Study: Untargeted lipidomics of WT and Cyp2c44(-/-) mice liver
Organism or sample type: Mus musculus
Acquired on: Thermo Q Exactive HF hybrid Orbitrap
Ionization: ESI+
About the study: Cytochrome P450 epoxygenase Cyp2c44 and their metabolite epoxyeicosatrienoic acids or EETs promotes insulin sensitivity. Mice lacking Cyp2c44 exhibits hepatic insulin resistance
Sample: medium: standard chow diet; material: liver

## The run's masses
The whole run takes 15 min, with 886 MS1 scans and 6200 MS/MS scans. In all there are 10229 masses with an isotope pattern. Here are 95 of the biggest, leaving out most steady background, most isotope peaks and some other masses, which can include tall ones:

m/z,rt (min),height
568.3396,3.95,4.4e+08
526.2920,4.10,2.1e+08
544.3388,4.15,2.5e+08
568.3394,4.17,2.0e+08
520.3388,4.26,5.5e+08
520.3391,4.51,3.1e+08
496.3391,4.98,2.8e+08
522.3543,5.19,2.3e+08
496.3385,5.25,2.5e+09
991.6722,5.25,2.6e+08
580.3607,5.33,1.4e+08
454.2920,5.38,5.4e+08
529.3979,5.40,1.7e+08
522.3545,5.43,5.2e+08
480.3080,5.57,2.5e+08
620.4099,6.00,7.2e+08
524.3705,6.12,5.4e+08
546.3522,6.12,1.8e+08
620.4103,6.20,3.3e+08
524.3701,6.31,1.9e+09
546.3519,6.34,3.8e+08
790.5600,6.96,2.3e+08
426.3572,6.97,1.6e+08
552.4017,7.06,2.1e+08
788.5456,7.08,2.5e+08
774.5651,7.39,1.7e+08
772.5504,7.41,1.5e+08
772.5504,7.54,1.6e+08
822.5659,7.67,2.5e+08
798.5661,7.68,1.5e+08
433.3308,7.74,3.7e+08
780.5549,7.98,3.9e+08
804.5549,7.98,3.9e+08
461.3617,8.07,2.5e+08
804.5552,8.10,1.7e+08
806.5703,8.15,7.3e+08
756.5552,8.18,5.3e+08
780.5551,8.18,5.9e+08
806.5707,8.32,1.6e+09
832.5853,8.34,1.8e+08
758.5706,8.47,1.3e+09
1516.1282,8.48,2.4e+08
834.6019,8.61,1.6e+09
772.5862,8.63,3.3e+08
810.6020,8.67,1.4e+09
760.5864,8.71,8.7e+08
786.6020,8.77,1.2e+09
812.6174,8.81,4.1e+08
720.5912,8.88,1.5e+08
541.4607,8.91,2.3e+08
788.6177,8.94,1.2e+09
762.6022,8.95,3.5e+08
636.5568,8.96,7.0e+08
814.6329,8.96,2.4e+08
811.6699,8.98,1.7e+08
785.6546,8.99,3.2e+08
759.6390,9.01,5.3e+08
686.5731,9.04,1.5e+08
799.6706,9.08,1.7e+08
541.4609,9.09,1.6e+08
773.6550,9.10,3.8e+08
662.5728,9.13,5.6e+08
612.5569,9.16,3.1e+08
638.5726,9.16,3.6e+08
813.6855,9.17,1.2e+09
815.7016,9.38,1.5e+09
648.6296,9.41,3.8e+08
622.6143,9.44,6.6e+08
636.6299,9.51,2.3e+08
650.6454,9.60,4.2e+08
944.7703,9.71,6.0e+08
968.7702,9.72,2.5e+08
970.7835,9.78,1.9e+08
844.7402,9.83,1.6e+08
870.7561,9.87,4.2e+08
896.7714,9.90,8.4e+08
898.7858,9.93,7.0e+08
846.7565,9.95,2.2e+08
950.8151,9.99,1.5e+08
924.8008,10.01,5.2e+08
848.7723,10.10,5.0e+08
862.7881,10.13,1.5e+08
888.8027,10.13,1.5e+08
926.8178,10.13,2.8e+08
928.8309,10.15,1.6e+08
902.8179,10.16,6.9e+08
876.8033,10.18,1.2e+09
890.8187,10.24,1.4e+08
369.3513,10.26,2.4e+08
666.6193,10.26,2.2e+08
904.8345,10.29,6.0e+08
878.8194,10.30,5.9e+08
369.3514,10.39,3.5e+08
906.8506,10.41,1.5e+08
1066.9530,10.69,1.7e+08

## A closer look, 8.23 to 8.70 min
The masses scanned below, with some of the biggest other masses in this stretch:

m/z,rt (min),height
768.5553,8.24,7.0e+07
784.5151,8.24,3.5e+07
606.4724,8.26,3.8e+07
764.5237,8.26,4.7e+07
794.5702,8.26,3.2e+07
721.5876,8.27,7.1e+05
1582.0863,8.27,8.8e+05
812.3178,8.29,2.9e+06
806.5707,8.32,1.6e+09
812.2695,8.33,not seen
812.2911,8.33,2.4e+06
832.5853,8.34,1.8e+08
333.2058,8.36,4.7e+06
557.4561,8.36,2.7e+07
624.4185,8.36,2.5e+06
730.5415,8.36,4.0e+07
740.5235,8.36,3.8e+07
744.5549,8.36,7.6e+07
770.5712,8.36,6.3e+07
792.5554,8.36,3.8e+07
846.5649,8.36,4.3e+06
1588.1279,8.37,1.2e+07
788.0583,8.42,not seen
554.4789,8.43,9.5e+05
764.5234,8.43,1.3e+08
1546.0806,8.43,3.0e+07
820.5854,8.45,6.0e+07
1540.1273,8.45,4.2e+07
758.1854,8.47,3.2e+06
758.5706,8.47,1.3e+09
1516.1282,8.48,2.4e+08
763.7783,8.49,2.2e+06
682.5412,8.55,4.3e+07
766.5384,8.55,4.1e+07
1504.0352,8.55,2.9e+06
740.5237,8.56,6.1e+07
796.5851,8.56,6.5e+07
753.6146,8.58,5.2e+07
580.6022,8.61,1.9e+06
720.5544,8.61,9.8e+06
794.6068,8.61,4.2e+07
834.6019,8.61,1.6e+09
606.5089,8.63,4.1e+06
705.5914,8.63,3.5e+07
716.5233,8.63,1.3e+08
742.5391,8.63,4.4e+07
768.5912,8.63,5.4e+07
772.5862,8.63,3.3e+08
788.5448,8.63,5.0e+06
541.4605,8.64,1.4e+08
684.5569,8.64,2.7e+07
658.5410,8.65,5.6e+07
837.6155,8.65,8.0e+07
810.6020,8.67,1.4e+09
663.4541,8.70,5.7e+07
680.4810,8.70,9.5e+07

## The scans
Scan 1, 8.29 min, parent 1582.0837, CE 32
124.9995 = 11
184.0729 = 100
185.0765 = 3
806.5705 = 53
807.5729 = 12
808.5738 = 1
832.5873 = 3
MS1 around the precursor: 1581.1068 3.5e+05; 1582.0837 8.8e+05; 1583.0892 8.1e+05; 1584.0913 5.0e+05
Probably PC 36:5, C44H78NO8P, as [2M+Na]+. This ion alone may not settle the call. (p = 0.85)

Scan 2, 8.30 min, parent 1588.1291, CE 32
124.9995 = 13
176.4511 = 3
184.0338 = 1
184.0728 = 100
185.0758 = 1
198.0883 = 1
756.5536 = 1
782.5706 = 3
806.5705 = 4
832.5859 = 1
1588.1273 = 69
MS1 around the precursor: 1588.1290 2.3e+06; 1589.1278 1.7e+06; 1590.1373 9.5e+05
Ion formula probably C90H161N2O16P2+.
Peak assignments:
  m/z 124.9995 C2H6O4P+
  m/z 184.0728 C5H15NO4P+
  m/z 1588.1273 C90H161N2O16P2+ (precursor)

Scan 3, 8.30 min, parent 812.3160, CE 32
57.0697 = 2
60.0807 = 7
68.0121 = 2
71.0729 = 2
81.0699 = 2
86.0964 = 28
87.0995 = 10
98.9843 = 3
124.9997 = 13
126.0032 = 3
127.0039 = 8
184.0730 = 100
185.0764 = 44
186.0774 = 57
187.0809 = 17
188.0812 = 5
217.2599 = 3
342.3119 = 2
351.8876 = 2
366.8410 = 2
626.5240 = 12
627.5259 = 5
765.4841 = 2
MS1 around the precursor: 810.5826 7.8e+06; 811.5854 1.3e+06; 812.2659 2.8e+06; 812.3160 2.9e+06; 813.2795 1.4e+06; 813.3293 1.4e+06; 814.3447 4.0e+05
Fragments with one fitting formula: 86.0964 C5H12N+, 60.0807 C3H10N+.

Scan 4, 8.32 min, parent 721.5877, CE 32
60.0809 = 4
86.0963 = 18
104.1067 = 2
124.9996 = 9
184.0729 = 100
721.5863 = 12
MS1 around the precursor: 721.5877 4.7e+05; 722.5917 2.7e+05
Fragments with one fitting formula: 86.0963 C5H12N+. Formula candidates: C39H82N2O7P+, score 0.24.

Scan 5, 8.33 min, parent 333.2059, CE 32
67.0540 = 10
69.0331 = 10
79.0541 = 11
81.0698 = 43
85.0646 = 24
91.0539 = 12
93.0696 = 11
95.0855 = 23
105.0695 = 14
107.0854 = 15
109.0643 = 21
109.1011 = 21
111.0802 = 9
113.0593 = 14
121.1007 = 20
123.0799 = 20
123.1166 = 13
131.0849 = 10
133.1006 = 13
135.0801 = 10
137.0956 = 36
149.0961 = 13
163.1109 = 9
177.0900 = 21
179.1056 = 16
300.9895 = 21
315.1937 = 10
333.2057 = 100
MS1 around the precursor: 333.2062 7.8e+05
Ion formula C20H29O4+; adduct and structure open. (p = 0.99).
Peak assignments:
  m/z 67.0540 C5H7+
  m/z 69.0331 C4H5O+
  m/z 79.0541 C6H7+
  m/z 81.0698 C6H9+
  m/z 85.0646 C5H9O+
  m/z 91.0539 C7H7+
  m/z 93.0696 C7H9+
  m/z 95.0855 C7H11+
  m/z 105.0695 C8H9+
  m/z 107.0854 C8H11+
  m/z 109.0643 C7H9O+
  m/z 109.1011 C8H13+
  m/z 111.0802 C7H11O+
  m/z 113.0593 C6H9O2+
  m/z 131.0849 C10H11+
  m/z 133.1006 C10H13+
  m/z 135.0801 C9H11O+
  m/z 137.0956 C9H13O+
  m/z 149.0961 C10H13O+
  m/z 163.1109 C11H15O+
  m/z 177.0900 C11H13O2+
  m/z 179.1056 C11H15O2+
  m/z 315.1937 C20H27O3+
  m/z 333.2057 C20H29O4+ (precursor)

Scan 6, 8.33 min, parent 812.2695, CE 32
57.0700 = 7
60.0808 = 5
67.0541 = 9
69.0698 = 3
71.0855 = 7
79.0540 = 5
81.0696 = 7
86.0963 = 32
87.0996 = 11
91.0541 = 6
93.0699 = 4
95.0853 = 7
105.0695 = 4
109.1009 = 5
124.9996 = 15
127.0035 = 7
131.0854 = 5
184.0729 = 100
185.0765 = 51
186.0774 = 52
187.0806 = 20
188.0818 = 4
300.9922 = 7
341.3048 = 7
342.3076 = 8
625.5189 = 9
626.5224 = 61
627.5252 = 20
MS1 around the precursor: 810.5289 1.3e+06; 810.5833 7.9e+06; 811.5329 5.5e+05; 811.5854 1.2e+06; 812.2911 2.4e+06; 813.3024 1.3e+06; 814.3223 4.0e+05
Fragments with one fitting formula: 95.0853 C7H11+, 91.0541 C7H7+, 86.0963 C5H12N+, 81.0696 C6H9+, 79.0540 C6H7+, 71.0855 C5H11+, 67.0541 C5H7+, 60.0808 C3H10N+, 57.0700 C4H9+.

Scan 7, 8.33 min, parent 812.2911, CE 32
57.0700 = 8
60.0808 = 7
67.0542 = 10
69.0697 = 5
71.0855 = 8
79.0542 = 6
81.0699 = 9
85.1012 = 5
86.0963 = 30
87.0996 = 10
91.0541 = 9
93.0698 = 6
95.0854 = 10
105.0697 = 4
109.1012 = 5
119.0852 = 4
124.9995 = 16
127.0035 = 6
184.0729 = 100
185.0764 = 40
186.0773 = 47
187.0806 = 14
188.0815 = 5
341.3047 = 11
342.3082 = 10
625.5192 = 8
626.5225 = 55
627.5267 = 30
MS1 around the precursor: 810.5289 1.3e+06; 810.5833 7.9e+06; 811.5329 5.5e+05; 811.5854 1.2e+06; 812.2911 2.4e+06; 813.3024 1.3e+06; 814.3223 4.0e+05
Fragments with one fitting formula: 109.1012 C8H13+, 95.0854 C7H11+, 93.0698 C7H9+, 91.0541 C7H7+, 86.0963 C5H12N+, 81.0699 C6H9+, 79.0542 C6H7+, 71.0855 C5H11+, 67.0542 C5H7+, 60.0808 C3H10N+, 57.0700 C4H9+.

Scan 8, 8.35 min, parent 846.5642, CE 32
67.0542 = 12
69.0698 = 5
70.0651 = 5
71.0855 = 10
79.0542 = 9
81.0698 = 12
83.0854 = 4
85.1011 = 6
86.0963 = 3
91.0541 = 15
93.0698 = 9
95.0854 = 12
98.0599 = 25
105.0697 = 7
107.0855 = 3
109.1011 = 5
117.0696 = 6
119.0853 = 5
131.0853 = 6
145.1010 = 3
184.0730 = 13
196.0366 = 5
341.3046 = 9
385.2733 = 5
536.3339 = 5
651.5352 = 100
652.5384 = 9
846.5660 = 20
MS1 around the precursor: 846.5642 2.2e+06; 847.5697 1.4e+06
Fragments with one fitting formula: 131.0853 C10H11+, 119.0853 C9H11+, 117.0696 C9H9+, 109.1011 C8H13+, 105.0697 C8H9+, 95.0854 C7H11+, 93.0698 C7H9+, 91.0541 C7H7+, 85.1011 C6H13+, 81.0698 C6H9+, 79.0542 C6H7+, 71.0855 C5H11+, 67.0542 C5H7+.

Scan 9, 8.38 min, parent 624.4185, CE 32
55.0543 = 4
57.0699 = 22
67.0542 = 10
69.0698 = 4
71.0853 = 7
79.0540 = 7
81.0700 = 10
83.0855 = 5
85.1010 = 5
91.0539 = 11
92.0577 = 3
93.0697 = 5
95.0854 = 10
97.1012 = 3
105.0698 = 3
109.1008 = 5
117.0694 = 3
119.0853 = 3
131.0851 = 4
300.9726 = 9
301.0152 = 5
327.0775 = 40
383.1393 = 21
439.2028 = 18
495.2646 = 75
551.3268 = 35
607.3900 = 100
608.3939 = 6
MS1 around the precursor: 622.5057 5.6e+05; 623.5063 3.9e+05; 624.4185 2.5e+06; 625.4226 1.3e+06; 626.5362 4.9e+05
Neutral losses: NH3 to 607.3900. Fragments with one fitting formula: 95.0854 C7H11+, 91.0539 C7H7+, 85.1010 C6H13+, 81.0700 C6H9+, 79.0540 C6H7+, 71.0853 C5H11+, 67.0542 C5H7+, 57.0699 C4H9+.

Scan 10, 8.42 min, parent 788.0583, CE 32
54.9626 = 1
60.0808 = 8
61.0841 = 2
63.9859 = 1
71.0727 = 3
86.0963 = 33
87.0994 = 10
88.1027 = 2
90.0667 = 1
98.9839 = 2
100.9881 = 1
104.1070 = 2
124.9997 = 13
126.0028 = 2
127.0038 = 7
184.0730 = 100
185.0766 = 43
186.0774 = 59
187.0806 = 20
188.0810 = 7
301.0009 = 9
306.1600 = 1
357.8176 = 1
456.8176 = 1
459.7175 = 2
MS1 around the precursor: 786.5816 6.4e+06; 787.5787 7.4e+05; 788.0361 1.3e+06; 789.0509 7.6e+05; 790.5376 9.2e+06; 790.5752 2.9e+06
Fragments with one fitting formula: 86.0963 C5H12N+, 60.0808 C3H10N+.

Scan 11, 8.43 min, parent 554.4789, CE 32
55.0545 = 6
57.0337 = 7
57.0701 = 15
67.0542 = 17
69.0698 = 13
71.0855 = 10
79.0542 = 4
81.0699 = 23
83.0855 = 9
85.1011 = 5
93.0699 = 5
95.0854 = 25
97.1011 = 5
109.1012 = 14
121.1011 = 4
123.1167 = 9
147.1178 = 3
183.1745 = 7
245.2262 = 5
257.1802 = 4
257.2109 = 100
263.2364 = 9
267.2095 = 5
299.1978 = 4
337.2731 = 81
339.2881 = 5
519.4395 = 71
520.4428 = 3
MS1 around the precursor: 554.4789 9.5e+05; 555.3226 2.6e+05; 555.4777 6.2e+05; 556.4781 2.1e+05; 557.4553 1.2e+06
Level 3: DG 12:0_18:2 | C33H60O5 | [M+NH4]+.
Peak assignments:
  m/z 55.0545 C4H7+
  m/z 57.0337 C3H5O+
  m/z 57.0701 C4H9+
  m/z 67.0542 C5H7+
  m/z 69.0698 C5H9+
  m/z 71.0855 C5H11+
  m/z 79.0542 C6H7+
  m/z 81.0699 C6H9+
  m/z 83.0855 C6H11+
  m/z 85.1011 C6H13+
  m/z 93.0699 C7H9+
  m/z 95.0854 C7H11+
  m/z 97.1011 C7H13+
  m/z 109.1012 C8H13+
  m/z 183.1745 C12H23O+
  m/z 245.2262 C18H29+
  m/z 257.2109 C15H29O3+
  m/z 263.2364 C18H31O+
  m/z 267.2095 C20H27+
  m/z 337.2731 C21H37O3+
  m/z 339.2881 C21H39O3+
  m/z 519.4395 C33H59O4+

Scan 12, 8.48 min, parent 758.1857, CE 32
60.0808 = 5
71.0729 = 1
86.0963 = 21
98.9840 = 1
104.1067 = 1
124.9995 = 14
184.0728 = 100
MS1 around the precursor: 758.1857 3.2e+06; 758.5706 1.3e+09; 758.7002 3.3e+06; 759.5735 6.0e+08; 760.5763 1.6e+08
Fragments with one fitting formula: 86.0963 C5H12N+, 60.0808 C3H10N+. Formula candidates: C35H37NO16P+, score 0.27. The spectrum may be mixed.

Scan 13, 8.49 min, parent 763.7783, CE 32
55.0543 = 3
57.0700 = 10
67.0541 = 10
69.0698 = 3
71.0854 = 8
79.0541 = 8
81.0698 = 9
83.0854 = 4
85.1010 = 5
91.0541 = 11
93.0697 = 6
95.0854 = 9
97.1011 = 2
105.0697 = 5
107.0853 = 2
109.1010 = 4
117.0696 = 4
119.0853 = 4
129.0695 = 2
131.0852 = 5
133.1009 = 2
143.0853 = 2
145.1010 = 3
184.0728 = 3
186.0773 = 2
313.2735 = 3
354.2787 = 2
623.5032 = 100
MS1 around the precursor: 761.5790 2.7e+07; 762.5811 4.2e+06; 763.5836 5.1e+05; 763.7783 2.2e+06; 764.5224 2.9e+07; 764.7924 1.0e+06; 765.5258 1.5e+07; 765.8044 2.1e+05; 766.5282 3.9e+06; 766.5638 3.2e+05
Fragments with one fitting formula: 105.0697 C8H9+, 95.0854 C7H11+, 93.0697 C7H9+, 91.0541 C7H7+, 81.0698 C6H9+, 79.0541 C6H7+, 71.0854 C5H11+, 67.0541 C5H7+, 57.0700 C4H9+.

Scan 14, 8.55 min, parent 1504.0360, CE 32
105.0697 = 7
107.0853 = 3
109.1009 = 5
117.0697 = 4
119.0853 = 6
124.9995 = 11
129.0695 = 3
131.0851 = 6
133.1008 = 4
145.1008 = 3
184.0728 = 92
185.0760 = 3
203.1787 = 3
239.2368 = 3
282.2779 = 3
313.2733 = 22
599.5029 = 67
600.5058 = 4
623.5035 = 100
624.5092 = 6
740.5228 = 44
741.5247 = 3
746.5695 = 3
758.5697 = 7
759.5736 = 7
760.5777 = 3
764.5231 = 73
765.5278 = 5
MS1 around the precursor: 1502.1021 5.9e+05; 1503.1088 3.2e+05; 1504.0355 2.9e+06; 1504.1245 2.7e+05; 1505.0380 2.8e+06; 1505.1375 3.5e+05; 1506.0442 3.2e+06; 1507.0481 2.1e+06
Ion formula probably C84H149N2O16P2+. This ion alone may not settle the call. Some main peaks are unassigned, so the spectrum may be mixed.

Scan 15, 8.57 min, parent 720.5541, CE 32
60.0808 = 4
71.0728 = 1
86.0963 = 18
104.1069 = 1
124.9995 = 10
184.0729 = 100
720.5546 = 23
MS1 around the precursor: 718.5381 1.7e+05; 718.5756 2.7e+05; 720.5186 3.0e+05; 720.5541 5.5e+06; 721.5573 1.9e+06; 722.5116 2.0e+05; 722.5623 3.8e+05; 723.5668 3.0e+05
Fragments are those of a phosphatidylcholine. Mass fits PC 31:0, C39H78NO8P, as [M+H]+.
Peak assignments:
  m/z 60.0808 C3H10N+
  m/z 86.0963 C5H12N+
  m/z 124.9995 C2H6O4P+
  m/z 184.0729 C5H15NO4P+
  m/z 720.5546 C39H79NO8P+ (precursor)

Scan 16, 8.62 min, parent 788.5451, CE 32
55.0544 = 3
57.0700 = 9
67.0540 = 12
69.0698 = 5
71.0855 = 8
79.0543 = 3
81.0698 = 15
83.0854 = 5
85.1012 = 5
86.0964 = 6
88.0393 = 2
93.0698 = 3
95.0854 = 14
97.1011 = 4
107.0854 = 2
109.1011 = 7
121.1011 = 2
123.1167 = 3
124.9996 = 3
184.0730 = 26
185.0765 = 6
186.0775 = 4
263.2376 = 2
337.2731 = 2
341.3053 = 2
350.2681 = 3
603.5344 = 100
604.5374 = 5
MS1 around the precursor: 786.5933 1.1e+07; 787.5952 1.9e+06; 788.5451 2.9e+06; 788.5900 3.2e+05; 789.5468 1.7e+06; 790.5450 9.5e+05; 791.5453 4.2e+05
Level 3: PS 36:2 | C42H78NO10P | [M+H]+.
Peak assignments:
  m/z 57.0700 C4H9+
  m/z 67.0540 C5H7+
  m/z 69.0698 C5H9+
  m/z 71.0855 C5H11+
  m/z 81.0698 C6H9+
  m/z 83.0854 C6H11+
  m/z 85.1012 C6H13+
  m/z 95.0854 C7H11+
  m/z 109.1011 C8H13+
  m/z 603.5344 C39H71O4+

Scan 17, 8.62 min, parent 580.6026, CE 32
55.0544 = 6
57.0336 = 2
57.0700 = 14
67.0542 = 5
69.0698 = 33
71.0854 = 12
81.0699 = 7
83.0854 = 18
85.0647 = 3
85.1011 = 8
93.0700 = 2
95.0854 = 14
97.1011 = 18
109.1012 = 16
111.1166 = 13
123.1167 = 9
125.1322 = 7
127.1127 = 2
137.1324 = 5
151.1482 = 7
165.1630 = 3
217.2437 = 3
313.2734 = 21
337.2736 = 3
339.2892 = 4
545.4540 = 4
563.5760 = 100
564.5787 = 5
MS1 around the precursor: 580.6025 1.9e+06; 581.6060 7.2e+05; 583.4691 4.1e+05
Ion C38H78NO2+, likely [M+NH4]+ of C38H74O2; structure open. (p = 0.82).
Peak assignments:
  m/z 55.0544 C4H7+
  m/z 57.0700 C4H9+
  m/z 67.0542 C5H7+
  m/z 69.0698 C5H9+
  m/z 71.0854 C5H11+
  m/z 81.0699 C6H9+
  m/z 83.0854 C6H11+
  m/z 85.1011 C6H13+
  m/z 95.0854 C7H11+
  m/z 97.1011 C7H13+
  m/z 109.1012 C8H13+
  m/z 111.1166 C8H15+
  m/z 125.1322 C9H17+
  m/z 137.1324 C10H17+
  m/z 151.1482 C11H19+
  m/z 563.5760 C38H75O2+
Chance of each structure for C38H74O2 [M+NH4]+:
  2,6,10,14,17,21,25,29-octamethyltriacont-15-yne-14,17-diol, CC(C)CCCC(C)CCCC(C)CCCC(C)(O)C#CC(C)(O)CCCC(C)CCCC(C)CCCC(C)C 0.09
  CCCCCCCCCCC1OC1CCCCC(C)CCCCCCCCCCCC1OC1CCCCC(C)C 0.03
  none of these 0.88

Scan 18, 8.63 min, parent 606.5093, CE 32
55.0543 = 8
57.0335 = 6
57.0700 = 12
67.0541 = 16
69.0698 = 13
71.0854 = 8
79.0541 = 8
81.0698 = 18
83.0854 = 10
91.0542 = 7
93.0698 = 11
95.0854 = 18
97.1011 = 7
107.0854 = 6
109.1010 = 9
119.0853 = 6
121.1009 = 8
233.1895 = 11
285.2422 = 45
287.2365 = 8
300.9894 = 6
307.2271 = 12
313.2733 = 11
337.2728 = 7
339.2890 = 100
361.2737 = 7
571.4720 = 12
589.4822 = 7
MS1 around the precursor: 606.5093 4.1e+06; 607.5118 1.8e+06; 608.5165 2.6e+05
Level 3: DG 34:4 | C37H64O5 | [M+NH4]+. Only the total of carbons and double bonds is known.
Peak assignments:
  m/z 55.0543 C4H7+
  m/z 57.0335 C3H5O+
  m/z 57.0700 C4H9+
  m/z 67.0541 C5H7+
  m/z 69.0698 C5H9+
  m/z 71.0854 C5H11+
  m/z 79.0541 C6H7+
  m/z 81.0698 C6H9+
  m/z 83.0854 C6H11+
  m/z 91.0542 C7H7+
  m/z 93.0698 C7H9+
  m/z 95.0854 C7H11+
  m/z 97.1011 C7H13+
  m/z 107.0854 C8H11+
  m/z 109.1010 C8H13+
  m/z 119.0853 C9H11+
  m/z 233.1895 C16H25O+
  m/z 285.2422 C17H33O3+
  m/z 287.2365 C20H31O+
  m/z 307.2271 C19H31O3+
  m/z 313.2733 C19H37O3+
  m/z 337.2728 C21H37O3+
  m/z 339.2890 C21H39O3+
  m/z 361.2737 C23H37O3+
  m/z 571.4720 C37H63O4+
  m/z 589.4822 C37H65O5+

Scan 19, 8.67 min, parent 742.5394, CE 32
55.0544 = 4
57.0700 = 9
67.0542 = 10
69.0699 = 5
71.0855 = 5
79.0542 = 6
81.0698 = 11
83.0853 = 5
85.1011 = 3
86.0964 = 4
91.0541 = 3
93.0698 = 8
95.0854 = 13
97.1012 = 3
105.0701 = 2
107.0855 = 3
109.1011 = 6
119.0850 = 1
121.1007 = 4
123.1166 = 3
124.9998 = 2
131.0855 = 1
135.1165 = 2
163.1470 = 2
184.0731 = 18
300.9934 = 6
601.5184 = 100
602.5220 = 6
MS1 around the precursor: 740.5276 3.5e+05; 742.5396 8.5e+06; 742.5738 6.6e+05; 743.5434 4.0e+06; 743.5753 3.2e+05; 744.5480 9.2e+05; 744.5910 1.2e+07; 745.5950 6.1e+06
Comes out with scan 15, and together they fit one molecule, C39H78NO8P, as [M+H]+ there and [M+Na]+ here. Without that clue: Ion formula C41H77NO8P+; adduct and structure open. (p = 1.00).
Peak assignments:
  m/z 55.0544 C4H7+
  m/z 57.0700 C4H9+
  m/z 67.0542 C5H7+
  m/z 69.0699 C5H9+
  m/z 71.0855 C5H11+
  m/z 79.0542 C6H7+
  m/z 81.0698 C6H9+
  m/z 83.0853 C6H11+
  m/z 93.0698 C7H9+
  m/z 95.0854 C7H11+
  m/z 109.1011 C8H13+
  m/z 184.0731 C5H15NO4P+
  m/z 601.5184 C39H69O4+

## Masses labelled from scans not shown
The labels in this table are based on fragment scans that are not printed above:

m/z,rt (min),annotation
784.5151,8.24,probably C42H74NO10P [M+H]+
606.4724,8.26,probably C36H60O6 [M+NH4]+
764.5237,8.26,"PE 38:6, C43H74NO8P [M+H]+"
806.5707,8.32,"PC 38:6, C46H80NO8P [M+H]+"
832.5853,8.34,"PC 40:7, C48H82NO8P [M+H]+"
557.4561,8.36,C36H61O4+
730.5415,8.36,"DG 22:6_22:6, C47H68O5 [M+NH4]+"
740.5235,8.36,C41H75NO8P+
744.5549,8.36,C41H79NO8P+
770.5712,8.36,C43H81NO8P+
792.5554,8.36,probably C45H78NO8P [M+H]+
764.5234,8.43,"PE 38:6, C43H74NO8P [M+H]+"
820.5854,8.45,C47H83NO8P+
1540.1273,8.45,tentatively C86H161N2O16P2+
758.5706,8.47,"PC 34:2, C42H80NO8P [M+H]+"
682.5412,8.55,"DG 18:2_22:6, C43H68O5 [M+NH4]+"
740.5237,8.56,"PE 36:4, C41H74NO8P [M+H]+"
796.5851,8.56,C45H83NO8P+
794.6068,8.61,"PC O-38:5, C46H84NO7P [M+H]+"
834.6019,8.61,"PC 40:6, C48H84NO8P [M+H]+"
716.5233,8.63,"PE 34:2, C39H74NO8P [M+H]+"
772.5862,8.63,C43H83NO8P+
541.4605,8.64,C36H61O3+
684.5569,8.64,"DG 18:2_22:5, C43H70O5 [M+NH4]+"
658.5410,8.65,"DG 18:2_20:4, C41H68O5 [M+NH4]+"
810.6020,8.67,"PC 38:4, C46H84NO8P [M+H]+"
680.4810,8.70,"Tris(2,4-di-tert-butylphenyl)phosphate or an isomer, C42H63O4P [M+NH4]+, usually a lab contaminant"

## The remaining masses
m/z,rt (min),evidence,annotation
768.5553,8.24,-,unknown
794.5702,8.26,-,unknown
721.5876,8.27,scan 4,unknown
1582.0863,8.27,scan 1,"likely PC 36:5, C44H78NO8P [2M+Na]+"
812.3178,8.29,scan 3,unknown
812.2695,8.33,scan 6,unknown
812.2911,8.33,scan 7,unknown
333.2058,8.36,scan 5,C20H29O4+
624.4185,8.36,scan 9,unknown
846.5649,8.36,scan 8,unknown
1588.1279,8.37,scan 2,tentatively C90H161N2O16P2+
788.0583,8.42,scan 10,unknown
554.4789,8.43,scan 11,"DG 12:0_18:2, C33H60O5 [M+NH4]+"
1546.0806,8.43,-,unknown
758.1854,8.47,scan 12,unknown
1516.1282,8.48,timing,probably [2M+H]+ of the molecule that gives 758.5706 (PC 34:2)
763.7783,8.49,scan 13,unknown
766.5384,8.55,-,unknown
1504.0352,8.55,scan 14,tentatively C84H149N2O16P2+ (the spectrum may be mixed)
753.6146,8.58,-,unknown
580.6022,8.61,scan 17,probably C38H74O2 [M+NH4]+
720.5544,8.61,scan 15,"PC 31:0, C39H78NO8P [M+H]+"
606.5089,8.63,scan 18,"DG 34:4, C37H64O5 [M+NH4]+"
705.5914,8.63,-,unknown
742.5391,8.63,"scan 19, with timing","C41H77NO8P+, though it may just be [M+Na]+ of the molecule that gives 720.5544 (PC 31:0)"
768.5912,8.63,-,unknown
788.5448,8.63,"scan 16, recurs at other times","PS 36:2, C42H78NO10P [M+H]+ (perhaps background, or a peak's tail)"
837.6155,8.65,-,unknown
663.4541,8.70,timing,"probably [M+H]+ of the molecule that gives 680.4810 (Tris(2,4-di-tert-butylphenyl)phosphate or an isomer), usually a lab contaminant"

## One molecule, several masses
- At 8.47 min, 2 masses probably come from one molecule, PC 34:2 (C42H80NO8P): 758.5706 [M+H]+ and 1516.1282 [2M+H]+.
- At 8.70 min, 2 masses probably come from one molecule, Tris(2,4-di-tert-butylphenyl)phosphate or an isomer (C42H63O4P), usually a lab contaminant: 680.4810 [M+NH4]+ and 663.4541 [M+H]+.